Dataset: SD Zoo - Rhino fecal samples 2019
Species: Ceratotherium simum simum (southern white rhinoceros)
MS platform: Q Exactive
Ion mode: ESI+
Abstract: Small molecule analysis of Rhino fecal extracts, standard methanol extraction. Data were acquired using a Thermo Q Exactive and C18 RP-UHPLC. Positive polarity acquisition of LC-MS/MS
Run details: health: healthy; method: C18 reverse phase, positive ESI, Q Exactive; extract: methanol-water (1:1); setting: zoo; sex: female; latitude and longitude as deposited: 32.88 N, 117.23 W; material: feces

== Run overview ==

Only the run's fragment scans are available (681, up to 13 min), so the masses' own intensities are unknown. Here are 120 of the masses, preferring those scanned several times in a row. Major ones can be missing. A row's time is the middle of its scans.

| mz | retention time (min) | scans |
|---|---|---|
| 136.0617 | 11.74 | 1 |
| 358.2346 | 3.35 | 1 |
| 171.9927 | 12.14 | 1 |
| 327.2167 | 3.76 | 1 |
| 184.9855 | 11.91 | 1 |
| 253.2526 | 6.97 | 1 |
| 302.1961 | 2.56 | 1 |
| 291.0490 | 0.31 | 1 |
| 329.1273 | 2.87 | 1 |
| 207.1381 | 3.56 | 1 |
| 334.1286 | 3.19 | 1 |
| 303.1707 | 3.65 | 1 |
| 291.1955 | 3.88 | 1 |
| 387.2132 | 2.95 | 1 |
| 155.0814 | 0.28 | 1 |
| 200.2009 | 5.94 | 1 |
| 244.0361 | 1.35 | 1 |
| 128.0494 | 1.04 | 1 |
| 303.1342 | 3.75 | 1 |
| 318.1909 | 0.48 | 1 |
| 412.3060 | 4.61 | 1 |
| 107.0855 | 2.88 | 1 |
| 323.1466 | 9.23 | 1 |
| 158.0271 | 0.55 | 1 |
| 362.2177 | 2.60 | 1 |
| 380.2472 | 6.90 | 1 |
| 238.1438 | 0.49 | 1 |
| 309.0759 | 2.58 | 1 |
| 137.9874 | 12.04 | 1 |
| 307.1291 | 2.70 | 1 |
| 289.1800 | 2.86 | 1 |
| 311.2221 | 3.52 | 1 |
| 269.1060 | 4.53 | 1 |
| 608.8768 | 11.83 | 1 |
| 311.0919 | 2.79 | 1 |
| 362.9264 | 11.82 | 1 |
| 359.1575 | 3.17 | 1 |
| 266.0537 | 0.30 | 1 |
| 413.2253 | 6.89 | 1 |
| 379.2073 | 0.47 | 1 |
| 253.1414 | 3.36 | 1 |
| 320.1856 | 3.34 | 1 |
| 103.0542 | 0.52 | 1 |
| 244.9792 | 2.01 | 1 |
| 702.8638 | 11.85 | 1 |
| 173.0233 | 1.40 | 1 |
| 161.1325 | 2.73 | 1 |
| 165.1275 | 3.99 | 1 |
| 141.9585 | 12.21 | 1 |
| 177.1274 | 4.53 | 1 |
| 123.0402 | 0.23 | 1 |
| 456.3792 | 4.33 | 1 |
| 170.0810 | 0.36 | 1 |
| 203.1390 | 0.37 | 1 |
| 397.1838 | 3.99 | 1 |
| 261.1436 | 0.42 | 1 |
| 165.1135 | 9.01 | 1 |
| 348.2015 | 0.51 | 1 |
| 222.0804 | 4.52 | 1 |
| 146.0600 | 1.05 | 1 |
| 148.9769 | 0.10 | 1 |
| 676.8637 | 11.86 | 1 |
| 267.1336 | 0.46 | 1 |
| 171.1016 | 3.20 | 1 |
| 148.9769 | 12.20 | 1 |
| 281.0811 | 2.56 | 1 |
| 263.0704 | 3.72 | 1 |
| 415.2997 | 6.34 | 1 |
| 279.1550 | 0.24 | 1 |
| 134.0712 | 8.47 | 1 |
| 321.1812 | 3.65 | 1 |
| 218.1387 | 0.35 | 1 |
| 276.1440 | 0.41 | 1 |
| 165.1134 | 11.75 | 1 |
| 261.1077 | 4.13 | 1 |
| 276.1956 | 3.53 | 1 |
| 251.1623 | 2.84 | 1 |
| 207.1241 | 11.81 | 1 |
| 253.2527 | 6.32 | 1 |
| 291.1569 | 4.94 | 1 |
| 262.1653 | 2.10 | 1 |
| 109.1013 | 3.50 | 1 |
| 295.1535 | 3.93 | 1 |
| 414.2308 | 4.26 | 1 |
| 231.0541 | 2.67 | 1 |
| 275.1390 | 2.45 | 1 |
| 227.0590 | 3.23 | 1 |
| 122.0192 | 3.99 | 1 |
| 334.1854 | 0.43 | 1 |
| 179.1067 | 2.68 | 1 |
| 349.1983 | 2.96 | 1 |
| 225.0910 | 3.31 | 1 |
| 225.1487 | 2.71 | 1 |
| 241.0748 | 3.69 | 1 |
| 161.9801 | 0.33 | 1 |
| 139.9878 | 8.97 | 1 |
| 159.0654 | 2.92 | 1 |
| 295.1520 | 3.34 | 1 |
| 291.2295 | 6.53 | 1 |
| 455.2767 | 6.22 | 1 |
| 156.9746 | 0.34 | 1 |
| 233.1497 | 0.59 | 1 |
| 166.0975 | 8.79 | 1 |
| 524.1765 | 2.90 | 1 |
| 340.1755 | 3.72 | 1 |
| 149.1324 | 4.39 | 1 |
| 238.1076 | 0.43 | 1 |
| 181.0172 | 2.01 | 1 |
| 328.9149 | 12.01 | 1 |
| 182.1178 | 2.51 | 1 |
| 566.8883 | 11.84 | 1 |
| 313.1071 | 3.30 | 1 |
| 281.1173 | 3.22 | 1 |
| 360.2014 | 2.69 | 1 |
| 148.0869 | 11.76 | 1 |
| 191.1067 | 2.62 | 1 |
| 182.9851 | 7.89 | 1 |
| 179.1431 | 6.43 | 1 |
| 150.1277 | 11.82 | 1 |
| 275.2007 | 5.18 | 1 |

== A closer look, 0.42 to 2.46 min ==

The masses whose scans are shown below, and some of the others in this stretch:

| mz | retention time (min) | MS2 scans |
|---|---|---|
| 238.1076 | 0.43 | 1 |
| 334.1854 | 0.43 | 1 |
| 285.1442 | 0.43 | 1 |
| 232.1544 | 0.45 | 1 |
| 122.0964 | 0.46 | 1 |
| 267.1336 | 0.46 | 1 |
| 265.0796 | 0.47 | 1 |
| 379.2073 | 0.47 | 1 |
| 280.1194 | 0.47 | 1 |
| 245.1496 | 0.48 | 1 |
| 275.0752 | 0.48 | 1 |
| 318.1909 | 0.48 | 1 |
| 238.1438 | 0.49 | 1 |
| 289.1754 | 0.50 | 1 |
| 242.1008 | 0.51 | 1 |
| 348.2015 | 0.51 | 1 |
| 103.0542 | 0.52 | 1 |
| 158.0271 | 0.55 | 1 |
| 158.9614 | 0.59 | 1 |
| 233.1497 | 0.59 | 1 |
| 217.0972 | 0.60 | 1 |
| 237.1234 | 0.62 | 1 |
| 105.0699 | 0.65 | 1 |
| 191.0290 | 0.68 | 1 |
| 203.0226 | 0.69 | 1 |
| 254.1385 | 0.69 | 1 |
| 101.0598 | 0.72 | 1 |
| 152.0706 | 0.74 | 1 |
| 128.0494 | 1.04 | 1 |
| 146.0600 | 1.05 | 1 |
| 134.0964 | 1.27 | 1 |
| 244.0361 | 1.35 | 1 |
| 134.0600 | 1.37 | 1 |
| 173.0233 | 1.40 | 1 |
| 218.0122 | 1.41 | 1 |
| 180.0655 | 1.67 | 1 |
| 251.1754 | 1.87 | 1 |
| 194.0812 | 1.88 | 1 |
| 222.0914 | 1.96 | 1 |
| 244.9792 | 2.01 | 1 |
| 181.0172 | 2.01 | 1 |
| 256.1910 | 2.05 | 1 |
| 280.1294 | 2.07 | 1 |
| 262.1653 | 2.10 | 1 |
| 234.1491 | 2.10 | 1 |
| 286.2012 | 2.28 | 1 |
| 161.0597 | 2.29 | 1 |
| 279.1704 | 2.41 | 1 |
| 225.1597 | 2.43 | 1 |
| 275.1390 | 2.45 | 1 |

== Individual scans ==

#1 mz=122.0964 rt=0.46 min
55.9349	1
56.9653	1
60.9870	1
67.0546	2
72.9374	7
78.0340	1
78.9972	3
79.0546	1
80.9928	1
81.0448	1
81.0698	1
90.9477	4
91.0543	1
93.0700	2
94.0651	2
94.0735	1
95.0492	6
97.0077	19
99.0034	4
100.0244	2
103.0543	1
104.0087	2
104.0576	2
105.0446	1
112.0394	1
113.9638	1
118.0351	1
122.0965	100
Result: Tentative composition C8H12N+. A better scan would help confirm this.

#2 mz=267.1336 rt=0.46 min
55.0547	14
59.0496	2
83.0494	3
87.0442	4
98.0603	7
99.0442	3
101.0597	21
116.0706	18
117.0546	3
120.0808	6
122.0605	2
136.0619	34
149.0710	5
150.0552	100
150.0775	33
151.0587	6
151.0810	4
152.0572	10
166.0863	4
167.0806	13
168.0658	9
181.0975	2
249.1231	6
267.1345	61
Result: Tentative composition C13H19N2O4+. Another ion of the same compound would help confirm this. Confidence 0.86.
Assigned peaks: 55.0547 = C4H7+ | 98.0603 = C5H8NO+ (loss of C8H11NO3) | 101.0597 = C5H9O2+ (loss of C8H10N2O2) | 116.0706 = C5H10NO2+ (loss of C8H9NO2) | 120.0808 = C8H10N+ (loss of C5H9NO4) | 149.0710 = C8H9N2O+ (loss of C5H10O3) | 150.0552 = C8H8NO2+ (loss of C5H11NO2) | 152.0572 = C7H8N2O2+• | 166.0863 = C9H12NO2+ (loss of C4H7NO2) | 168.0658 = C8H10NO3+ (loss of C5H9NO) | 249.1231 = C13H17N2O3+ (loss of H2O) | 267.1345 = C13H19N2O4+ precursor

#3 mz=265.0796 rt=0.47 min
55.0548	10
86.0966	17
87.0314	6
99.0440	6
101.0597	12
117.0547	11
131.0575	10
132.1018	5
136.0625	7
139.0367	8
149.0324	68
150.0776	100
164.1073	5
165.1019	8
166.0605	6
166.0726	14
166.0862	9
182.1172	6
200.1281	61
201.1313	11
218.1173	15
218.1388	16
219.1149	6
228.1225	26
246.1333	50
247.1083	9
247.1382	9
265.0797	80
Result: The ion is C10H14N2NaO5+.

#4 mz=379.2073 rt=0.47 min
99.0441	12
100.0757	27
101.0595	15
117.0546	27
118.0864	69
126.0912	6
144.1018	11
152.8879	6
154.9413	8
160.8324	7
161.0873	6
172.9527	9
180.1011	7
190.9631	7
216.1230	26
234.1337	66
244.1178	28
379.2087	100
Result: C16H31N2O8+; most likely C16H30N2O8 as [M+H]+. No structure assigned. Confidence 0.86.
Assigned peaks: 99.0441 = C5H7O2+ | 100.0757 = C5H10NO+ | 101.0595 = C5H9O2+ | 117.0546 = C5H9O3+ | 118.0864 = C5H12NO2+ | 126.0912 = C7H12NO+ | 144.1018 = C7H14NO2+ | 216.1230 = C10H18NO4+ (loss of C6H13NO4) | 234.1337 = C10H20NO5+ (loss of C6H11NO3) | 244.1178 = C11H18NO5+ (loss of C5H13NO3) | 379.2087 = C16H31N2O8+ precursor

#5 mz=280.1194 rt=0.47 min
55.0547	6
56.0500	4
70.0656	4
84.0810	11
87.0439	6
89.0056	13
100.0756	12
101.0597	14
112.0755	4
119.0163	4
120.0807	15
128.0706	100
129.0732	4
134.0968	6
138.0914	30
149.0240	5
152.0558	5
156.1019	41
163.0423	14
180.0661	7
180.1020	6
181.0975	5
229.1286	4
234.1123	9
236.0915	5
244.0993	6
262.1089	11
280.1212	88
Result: Losses from the precursor: H2O to 262.1089. Small ions: 156.1019 C8H14NO2+, 138.0914 C8H12NO+, 134.0968 C9H12N+, 128.0706 C6H10NO2+, 120.0807 C8H10N+, 101.0597 C5H9O2+, 100.0756 C5H10NO+, 87.0439 C4H7O2+, 84.0810 C5H10N+, 55.0547 C4H7+. Often a marker: 120.0807 (phenylalanine immonium); isomers are possible.

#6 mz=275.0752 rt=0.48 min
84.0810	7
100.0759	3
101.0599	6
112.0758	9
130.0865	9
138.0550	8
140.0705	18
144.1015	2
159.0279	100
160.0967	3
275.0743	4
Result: [M+Na]+ of C10H12N4O4; a weak lead is Deoxyinosine, O=c1[nH]cnc2c1ncn2C1CC(O)C(CO)O1 or something close to it. Confidence 0.63. Class: Purine nucleosides.
Assigned peaks: 84.0810 = C5H10N+ (loss of C5H2N3NaO4) | 101.0599 = C5H9O2+ (loss of C5H3N4NaO2) | 112.0758 = C6H10NO+ (loss of C4H2N3NaO3) | 138.0550 = C7H8NO2+ (loss of C3H4N3NaO2) | 140.0705 = C7H10NO2+ (loss of C3H2N3NaO2) | 159.0279 = C5H4N4NaO+ (loss of C5H8O3) | 275.0743 = C10H12N4NaO4+ precursor
Ranked candidates for C10H12N4O4 [M+Na]+: Deoxyinosine, O=c1[nH]cnc2c1ncn2C1CC(O)C(CO)O1: 0.48 | not listed: 0.52

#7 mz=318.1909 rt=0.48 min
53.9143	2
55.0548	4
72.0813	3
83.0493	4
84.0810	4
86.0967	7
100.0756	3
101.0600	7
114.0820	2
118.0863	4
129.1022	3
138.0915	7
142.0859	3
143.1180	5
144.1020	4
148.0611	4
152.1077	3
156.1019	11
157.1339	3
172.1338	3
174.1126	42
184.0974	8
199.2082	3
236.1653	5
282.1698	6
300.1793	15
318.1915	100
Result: Tentative composition C15H28NO6+. A better scan would help confirm this. Confidence 0.82.
Assigned peaks: 55.0548 = C4H7+ | 72.0813 = C4H10N+ | 83.0493 = C5H7O+ | 84.0810 = C5H10N+ | 86.0967 = C5H12N+ | 100.0756 = C5H10NO+ | 101.0600 = C5H9O2+ | 118.0863 = C5H12NO2+ | 138.0915 = C8H12NO+ (loss of C7H16O5) | 142.0859 = C7H12NO2+ (loss of C8H16O4) | 144.1020 = C7H14NO2+ (loss of C8H14O4) | 148.0611 = C5H10NO4+ (loss of C10H18O2) | 152.1077 = C9H14NO+ (loss of C6H14O5) | 156.1019 = C8H14NO2+ (loss of C7H14O4) | 172.1338 = C9H18NO2+ (loss of C6H10O4) | 174.1126 = C8H16NO3+ (loss of C7H12O3) | 184.0974 = C9H14NO3+ (loss of C6H14O3) | 236.1653 = C14H22NO2+ | 282.1698 = C15H24NO4+ (loss of 2 H2O) | 318.1915 = C15H28NO6+ precursor
Ranked candidates for C15H27NO6 [M+H]+: CC(C)C(O)(C(=O)OCC1CC[N+]2([O-])CCC(O)C12)C(C)O: 0.17 | CC(C)C(O)(C(=O)OC1CC[N+]2([O-])CCC(CO)C12)C(C)O: 0.11 | not listed: 0.72

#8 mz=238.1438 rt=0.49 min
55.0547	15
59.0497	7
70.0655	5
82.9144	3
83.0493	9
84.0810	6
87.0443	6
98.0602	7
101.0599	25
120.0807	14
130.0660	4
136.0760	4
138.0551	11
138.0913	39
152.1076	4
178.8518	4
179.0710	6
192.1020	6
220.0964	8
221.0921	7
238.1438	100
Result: C13H20NO3+; most likely C13H19NO3 as [M+H]+. No structure assigned. Confidence 0.70.
Assigned peaks: 55.0547 = C4H7+ (loss of C9H13NO3) | 59.0497 = C3H7O+ (loss of C10H13NO2) | 70.0655 = C4H8N+ (loss of C9H12O3) | 83.0493 = C5H7O+ (loss of C8H13NO2) | 84.0810 = C5H10N+ (loss of C8H10O3) | 87.0443 = C4H7O2+ (loss of C9H13NO) | 98.0602 = C5H8NO+ (loss of C8H12O2) | 101.0599 = C5H9O2+ (loss of C8H11NO) | 120.0807 = C8H10N+ (loss of C5H10O3) | 130.0660 = C9H8N+ | 136.0760 = C8H10NO+ (loss of C5H10O2) | 138.0551 = C7H8NO2+ (loss of C6H12O) | 138.0913 = C8H12NO+ (loss of C5H8O2) | 152.1076 = C9H14NO+ (loss of C4H6O2) | 179.0710 = C10H11O3+ (loss of C3H9N) | 192.1020 = C11H14NO2+ (loss of C2H6O) | 238.1438 = C13H20NO3+ precursor
Ranked candidates for C13H19NO3 [M+H]+: 7-Angelylretronecine, CC=C(C)C(=O)OC1CCN2CC=C(CO)C12: 0.38 | CC=C(C)C(=O)OCC1=CCN2CCC(O)C12: 0.07 | CC=C(C)C(=O)OCC1=CCN2CC(O)CC12: 0.06 | CC=C(C)C(=O)OC1CC2C(CO)=CCN2C1: 0.05 | not listed: 0.44

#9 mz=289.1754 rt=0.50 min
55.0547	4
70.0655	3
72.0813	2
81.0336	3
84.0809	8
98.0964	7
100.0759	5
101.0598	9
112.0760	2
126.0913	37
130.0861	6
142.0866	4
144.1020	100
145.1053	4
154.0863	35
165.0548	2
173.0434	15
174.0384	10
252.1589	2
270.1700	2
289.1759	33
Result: Tentative composition C13H25N2O5+. Confidence 0.51.
Assigned peaks: 84.0809 = C5H10N+ | 98.0964 = C6H12N+ (loss of C7H13NO5) | 100.0759 = C5H10NO+ (loss of C8H15NO4) | 101.0598 = C5H9O2+ (loss of C8H16N2O3) | 126.0913 = C7H12NO+ (loss of C6H13NO4) | 130.0861 = C6H12NO2+ (loss of C7H13NO3) | 142.0866 = C7H12NO2+ (loss of C6H13NO3) | 144.1020 = C7H14NO2+ (loss of C6H11NO3) | 154.0863 = C8H12NO2+ (loss of C5H13NO3) | 289.1759 = C13H25N2O5+ precursor

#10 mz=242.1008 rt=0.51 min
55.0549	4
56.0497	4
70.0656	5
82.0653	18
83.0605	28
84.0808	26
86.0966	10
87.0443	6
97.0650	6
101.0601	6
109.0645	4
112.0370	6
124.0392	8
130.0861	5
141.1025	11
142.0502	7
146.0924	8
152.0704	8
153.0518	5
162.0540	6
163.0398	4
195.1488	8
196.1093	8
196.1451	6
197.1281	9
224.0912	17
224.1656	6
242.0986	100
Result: Losses from the precursor: H2O to 224.0912. Small ions: 152.0704 C8H10NO2+, 146.0924 C5H12N3O2+, 142.0502 C6H8NO3+, 130.0861 C6H12NO2+, 124.0392 C6H6NO2+, 109.0645 C7H9O+, 101.0601 C5H9O2+, 97.0650 C6H9O+, 87.0443 C4H7O2+, 86.0966 C5H12N+, 84.0808 C5H10N+, 83.0605 C4H7N2+, 82.0653 C5H8N+, 70.0656 C4H8N+, 56.0497 C3H6N+. Often a marker: 86.0966 (leucine or isoleucine immonium), 84.0808 (lysine or pipecolate immonium), 70.0656 (proline immonium); isomers are possible.

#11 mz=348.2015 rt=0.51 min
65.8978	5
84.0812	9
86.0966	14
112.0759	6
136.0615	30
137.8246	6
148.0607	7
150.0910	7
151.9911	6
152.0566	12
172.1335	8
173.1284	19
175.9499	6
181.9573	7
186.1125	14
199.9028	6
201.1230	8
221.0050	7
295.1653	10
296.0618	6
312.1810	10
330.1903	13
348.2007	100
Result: Losses from the precursor: H2O to 330.1903, 2 H2O to 312.1810. Small ions: 173.1284 C8H17N2O2+, 172.1335 C9H18NO2+, 148.0607 C5H10NO4+, 136.0615 C5H6N5+, 112.0759 C6H10NO+, 86.0966 C5H12N+, 84.0812 C5H10N+. Often a marker: 136.0615 (protonated adenine), 86.0966 (leucine or isoleucine immonium), 84.0812 (lysine or pipecolate immonium); isomers are possible.

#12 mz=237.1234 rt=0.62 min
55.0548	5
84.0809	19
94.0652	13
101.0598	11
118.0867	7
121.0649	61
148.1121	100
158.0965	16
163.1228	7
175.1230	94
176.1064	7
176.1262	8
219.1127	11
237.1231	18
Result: C12H17N2O3+; most likely C12H16N2O3 as [M+H]+. No structure assigned. Confidence 0.70.
Assigned peaks: 55.0548 = C4H7+ (loss of C8H10N2O3) | 84.0809 = C5H10N+ (loss of C7H7NO3) | 94.0652 = C6H8N+ (loss of C6H9NO3) | 101.0598 = C5H9O2+ (loss of C7H8N2O) | 118.0867 = C5H12NO2+ (loss of C7H5NO) | 121.0649 = C8H9O+ (loss of C4H8N2O2) | 148.1121 = C10H14N+ (loss of C2H3NO3) | 158.0965 = C11H12N+ (loss of CH5NO3) | 163.1228 = C10H15N2+ (loss of C2H2O3) | 175.1230 = C11H15N2+ (loss of CH2O3) | 176.1064 = C11H14NO+ (loss of CH3NO2) | 219.1127 = C12H15N2O2+ (loss of H2O) | 237.1231 = C12H17N2O3+ precursor

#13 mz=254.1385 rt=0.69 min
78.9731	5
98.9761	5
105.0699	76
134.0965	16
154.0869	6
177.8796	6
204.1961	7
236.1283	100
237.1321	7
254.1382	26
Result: C13H20NO4+; most likely C13H19NO4 as [M+H]+. No structure assigned. Confidence 0.96.
Assigned peaks: 105.0699 = C8H9+ (loss of C5H11NO4) | 134.0965 = C9H12N+ (loss of C4H8O4) | 154.0869 = C8H12NO2+ (loss of C5H8O2) | 236.1283 = C13H18NO3+ (loss of H2O) | 254.1382 = C13H20NO4+ precursor

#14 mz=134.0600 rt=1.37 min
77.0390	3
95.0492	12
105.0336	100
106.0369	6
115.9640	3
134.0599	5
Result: The ion is C8H8NO+. Confidence 1.00.
Assigned peaks: 95.0492 = C6H7O+ (loss of C2HN) | 105.0336 = C7H5O+ (loss of CH3N) | 134.0599 = C8H8NO+ precursor

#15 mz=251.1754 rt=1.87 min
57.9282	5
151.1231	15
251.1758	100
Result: Tentative composition C14H23N2O2+. A better scan would help confirm this. Confidence 0.87.
Assigned peaks: 151.1231 = C9H15N2+ (loss of C5H8O2) | 251.1758 = C14H23N2O2+ precursor

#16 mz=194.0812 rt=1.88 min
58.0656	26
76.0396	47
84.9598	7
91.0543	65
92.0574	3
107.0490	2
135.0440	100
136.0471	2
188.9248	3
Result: Phenylacetylglycine, O=C(O)CNC(=O)Cc1ccccc1; C10H11NO3, [M+H]+. No standard was run. Confidence 0.90. Class: Carboxylic acids and derivatives.
Assigned peaks: 58.0656 = C3H8N+ (loss of C7H4O3) | 76.0396 = C2H6NO2+ (loss of C8H6O) | 91.0543 = C7H7+ benzyl/tropylium | 135.0440 = C8H7O2+ (loss of C2H5NO)
Ranked candidates for C10H11NO3 [M+H]+: Phenylacetylglycine, O=C(O)CNC(=O)Cc1ccccc1: 0.90 | not listed: 0.10

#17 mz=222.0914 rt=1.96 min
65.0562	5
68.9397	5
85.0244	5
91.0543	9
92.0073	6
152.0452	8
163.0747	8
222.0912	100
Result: Tentative composition C15H12NO+.

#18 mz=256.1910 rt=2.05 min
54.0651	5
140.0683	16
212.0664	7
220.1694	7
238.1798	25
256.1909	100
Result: The ion is C14H26NO3+. Confidence 0.95.
Assigned peaks: 220.1694 = C14H22NO+ (loss of 2 H2O) | 238.1798 = C14H24NO2+ (loss of H2O) | 256.1909 = C14H26NO3+ precursor
Ranked candidates for C14H25NO3 [M+H]+: C=C(C)C1CCC(C)(O)C([N+]2([O-])CCOCC2)C1: 0.19 | CC1(C)CCN(CC2(O)CCC(C(=O)O)CC2)C1: 0.06 | 1-(1-amino-2-oxodecan-3-yl)cyclopropane-1-carboxylic acid, CCCCCCCC(C(=O)CN)C1(C(=O)O)CC1: 0.03 | not listed: 0.72

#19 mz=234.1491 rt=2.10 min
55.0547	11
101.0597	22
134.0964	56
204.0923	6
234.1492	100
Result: The ion is C14H20NO2+. Confidence 1.00.
Assigned peaks: 55.0547 = C4H7+ (loss of C10H13NO2) | 101.0597 = C5H9O2+ (loss of C9H11N) | 134.0964 = C9H12N+ (loss of C5H8O2) | 234.1492 = C14H20NO2+ precursor
Ranked candidates: O=C(O)CCCC[n+]1ccc2c(c1)CCCC2 as [M]+ (in silico): 0.08 | 4-(3,4-dihydro-1H-isoquinolin-2-yl)pentanoic acid, CC(CCC(=O)O)N1CCc2ccccc2C1 as [M+H]+: 0.03 | O=C(O)CCCC[n+]1cccc2c1CCCC2 as [M]+ (in silico): 0.03 | not listed: 0.86

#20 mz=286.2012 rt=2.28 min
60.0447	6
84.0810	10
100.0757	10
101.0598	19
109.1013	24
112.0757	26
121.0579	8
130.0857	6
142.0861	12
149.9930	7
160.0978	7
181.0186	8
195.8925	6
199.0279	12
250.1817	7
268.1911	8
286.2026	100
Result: The ion is C15H28NO4+. Confidence 1.00.
Assigned peaks: 60.0447 = C2H6NO+ | 84.0810 = C5H10N+ | 100.0757 = C5H10NO+ (loss of C10H18O3) | 101.0598 = C5H9O2+ (loss of C10H19NO2) | 109.1013 = C8H13+ (loss of C7H15NO4) | 112.0757 = C6H10NO+ (loss of C9H18O3) | 130.0857 = C6H12NO2+ (loss of C9H16O2) | 142.0861 = C7H12NO2+ (loss of C8H16O2) | 160.0978 = C7H14NO3+ (loss of C8H14O) | 268.1911 = C15H26NO3+ (loss of H2O) | 286.2026 = C15H28NO4+ precursor

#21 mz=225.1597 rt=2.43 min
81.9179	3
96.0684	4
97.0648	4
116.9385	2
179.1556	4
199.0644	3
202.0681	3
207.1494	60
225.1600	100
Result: C12H21N2O2+; most likely C12H20N2O2 as [M+H]+. No structure assigned. Confidence 0.94.
Assigned peaks: 97.0648 = C6H9O+ (loss of C6H12N2O) | 207.1494 = C12H19N2O+ (loss of H2O) | 225.1600 = C12H21N2O2+ precursor
Ranked candidates for C12H20N2O2 [M+H]+: 8-(1-methylimidazol-2-yl)octanoic acid, Cn1ccnc1CCCCCCCC(=O)O: 0.15 | not listed: 0.85

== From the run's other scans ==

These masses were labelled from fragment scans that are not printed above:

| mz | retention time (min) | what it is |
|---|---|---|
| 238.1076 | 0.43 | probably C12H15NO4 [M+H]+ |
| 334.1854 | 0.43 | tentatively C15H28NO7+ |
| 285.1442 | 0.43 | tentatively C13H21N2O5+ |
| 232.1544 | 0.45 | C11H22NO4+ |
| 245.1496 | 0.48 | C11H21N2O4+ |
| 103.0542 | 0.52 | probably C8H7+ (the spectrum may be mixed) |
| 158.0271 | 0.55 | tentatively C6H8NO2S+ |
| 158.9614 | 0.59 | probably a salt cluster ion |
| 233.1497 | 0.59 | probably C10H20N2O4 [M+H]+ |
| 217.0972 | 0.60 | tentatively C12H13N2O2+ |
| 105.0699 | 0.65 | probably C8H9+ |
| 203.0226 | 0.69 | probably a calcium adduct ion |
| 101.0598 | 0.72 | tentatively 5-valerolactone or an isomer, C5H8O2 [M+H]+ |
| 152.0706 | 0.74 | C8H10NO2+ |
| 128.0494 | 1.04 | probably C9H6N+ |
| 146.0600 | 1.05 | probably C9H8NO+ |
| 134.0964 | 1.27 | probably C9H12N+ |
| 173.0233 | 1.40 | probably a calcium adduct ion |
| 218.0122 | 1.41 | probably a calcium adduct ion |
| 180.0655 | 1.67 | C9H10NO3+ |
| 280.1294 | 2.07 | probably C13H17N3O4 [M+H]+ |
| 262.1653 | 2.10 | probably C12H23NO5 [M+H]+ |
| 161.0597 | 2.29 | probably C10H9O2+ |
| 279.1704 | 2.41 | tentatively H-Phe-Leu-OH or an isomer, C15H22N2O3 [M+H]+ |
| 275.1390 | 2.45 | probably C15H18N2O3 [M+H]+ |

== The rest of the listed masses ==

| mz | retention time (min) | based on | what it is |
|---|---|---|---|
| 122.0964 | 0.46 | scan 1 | tentatively C8H12N+ |
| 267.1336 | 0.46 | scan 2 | tentatively C13H19N2O4+ |
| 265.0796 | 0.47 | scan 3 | probably C10H14N2NaO5+ |
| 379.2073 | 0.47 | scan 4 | probably C16H30N2O8 [M+H]+ |
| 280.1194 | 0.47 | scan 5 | unknown |
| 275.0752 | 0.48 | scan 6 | tentatively Deoxyinosine or an isomer, C10H12N4O4 [M+Na]+ |
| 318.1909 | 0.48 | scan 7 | tentatively C15H28NO6+ |
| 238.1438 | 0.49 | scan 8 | probably C13H19NO3 [M+H]+ |
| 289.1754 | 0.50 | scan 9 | tentatively C13H25N2O5+ |
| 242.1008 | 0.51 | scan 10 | unknown |
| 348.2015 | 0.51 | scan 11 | unknown |
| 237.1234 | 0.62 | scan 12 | probably C12H16N2O3 [M+H]+ |
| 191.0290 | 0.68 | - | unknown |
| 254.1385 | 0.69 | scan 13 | probably C13H19NO4 [M+H]+ |
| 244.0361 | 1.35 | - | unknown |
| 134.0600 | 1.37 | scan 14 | C8H8NO+ |
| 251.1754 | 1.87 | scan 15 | tentatively C14H23N2O2+ |
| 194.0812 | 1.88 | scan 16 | Phenylacetylglycine, C10H11NO3 [M+H]+ |
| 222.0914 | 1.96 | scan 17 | tentatively C15H12NO+ |
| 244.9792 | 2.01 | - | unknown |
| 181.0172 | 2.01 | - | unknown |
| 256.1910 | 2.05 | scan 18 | C14H26NO3+ |
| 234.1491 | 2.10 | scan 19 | C14H20NO2+ |
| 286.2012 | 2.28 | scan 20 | C15H28NO4+ |
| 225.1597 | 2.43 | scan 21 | probably C12H20N2O2 [M+H]+ |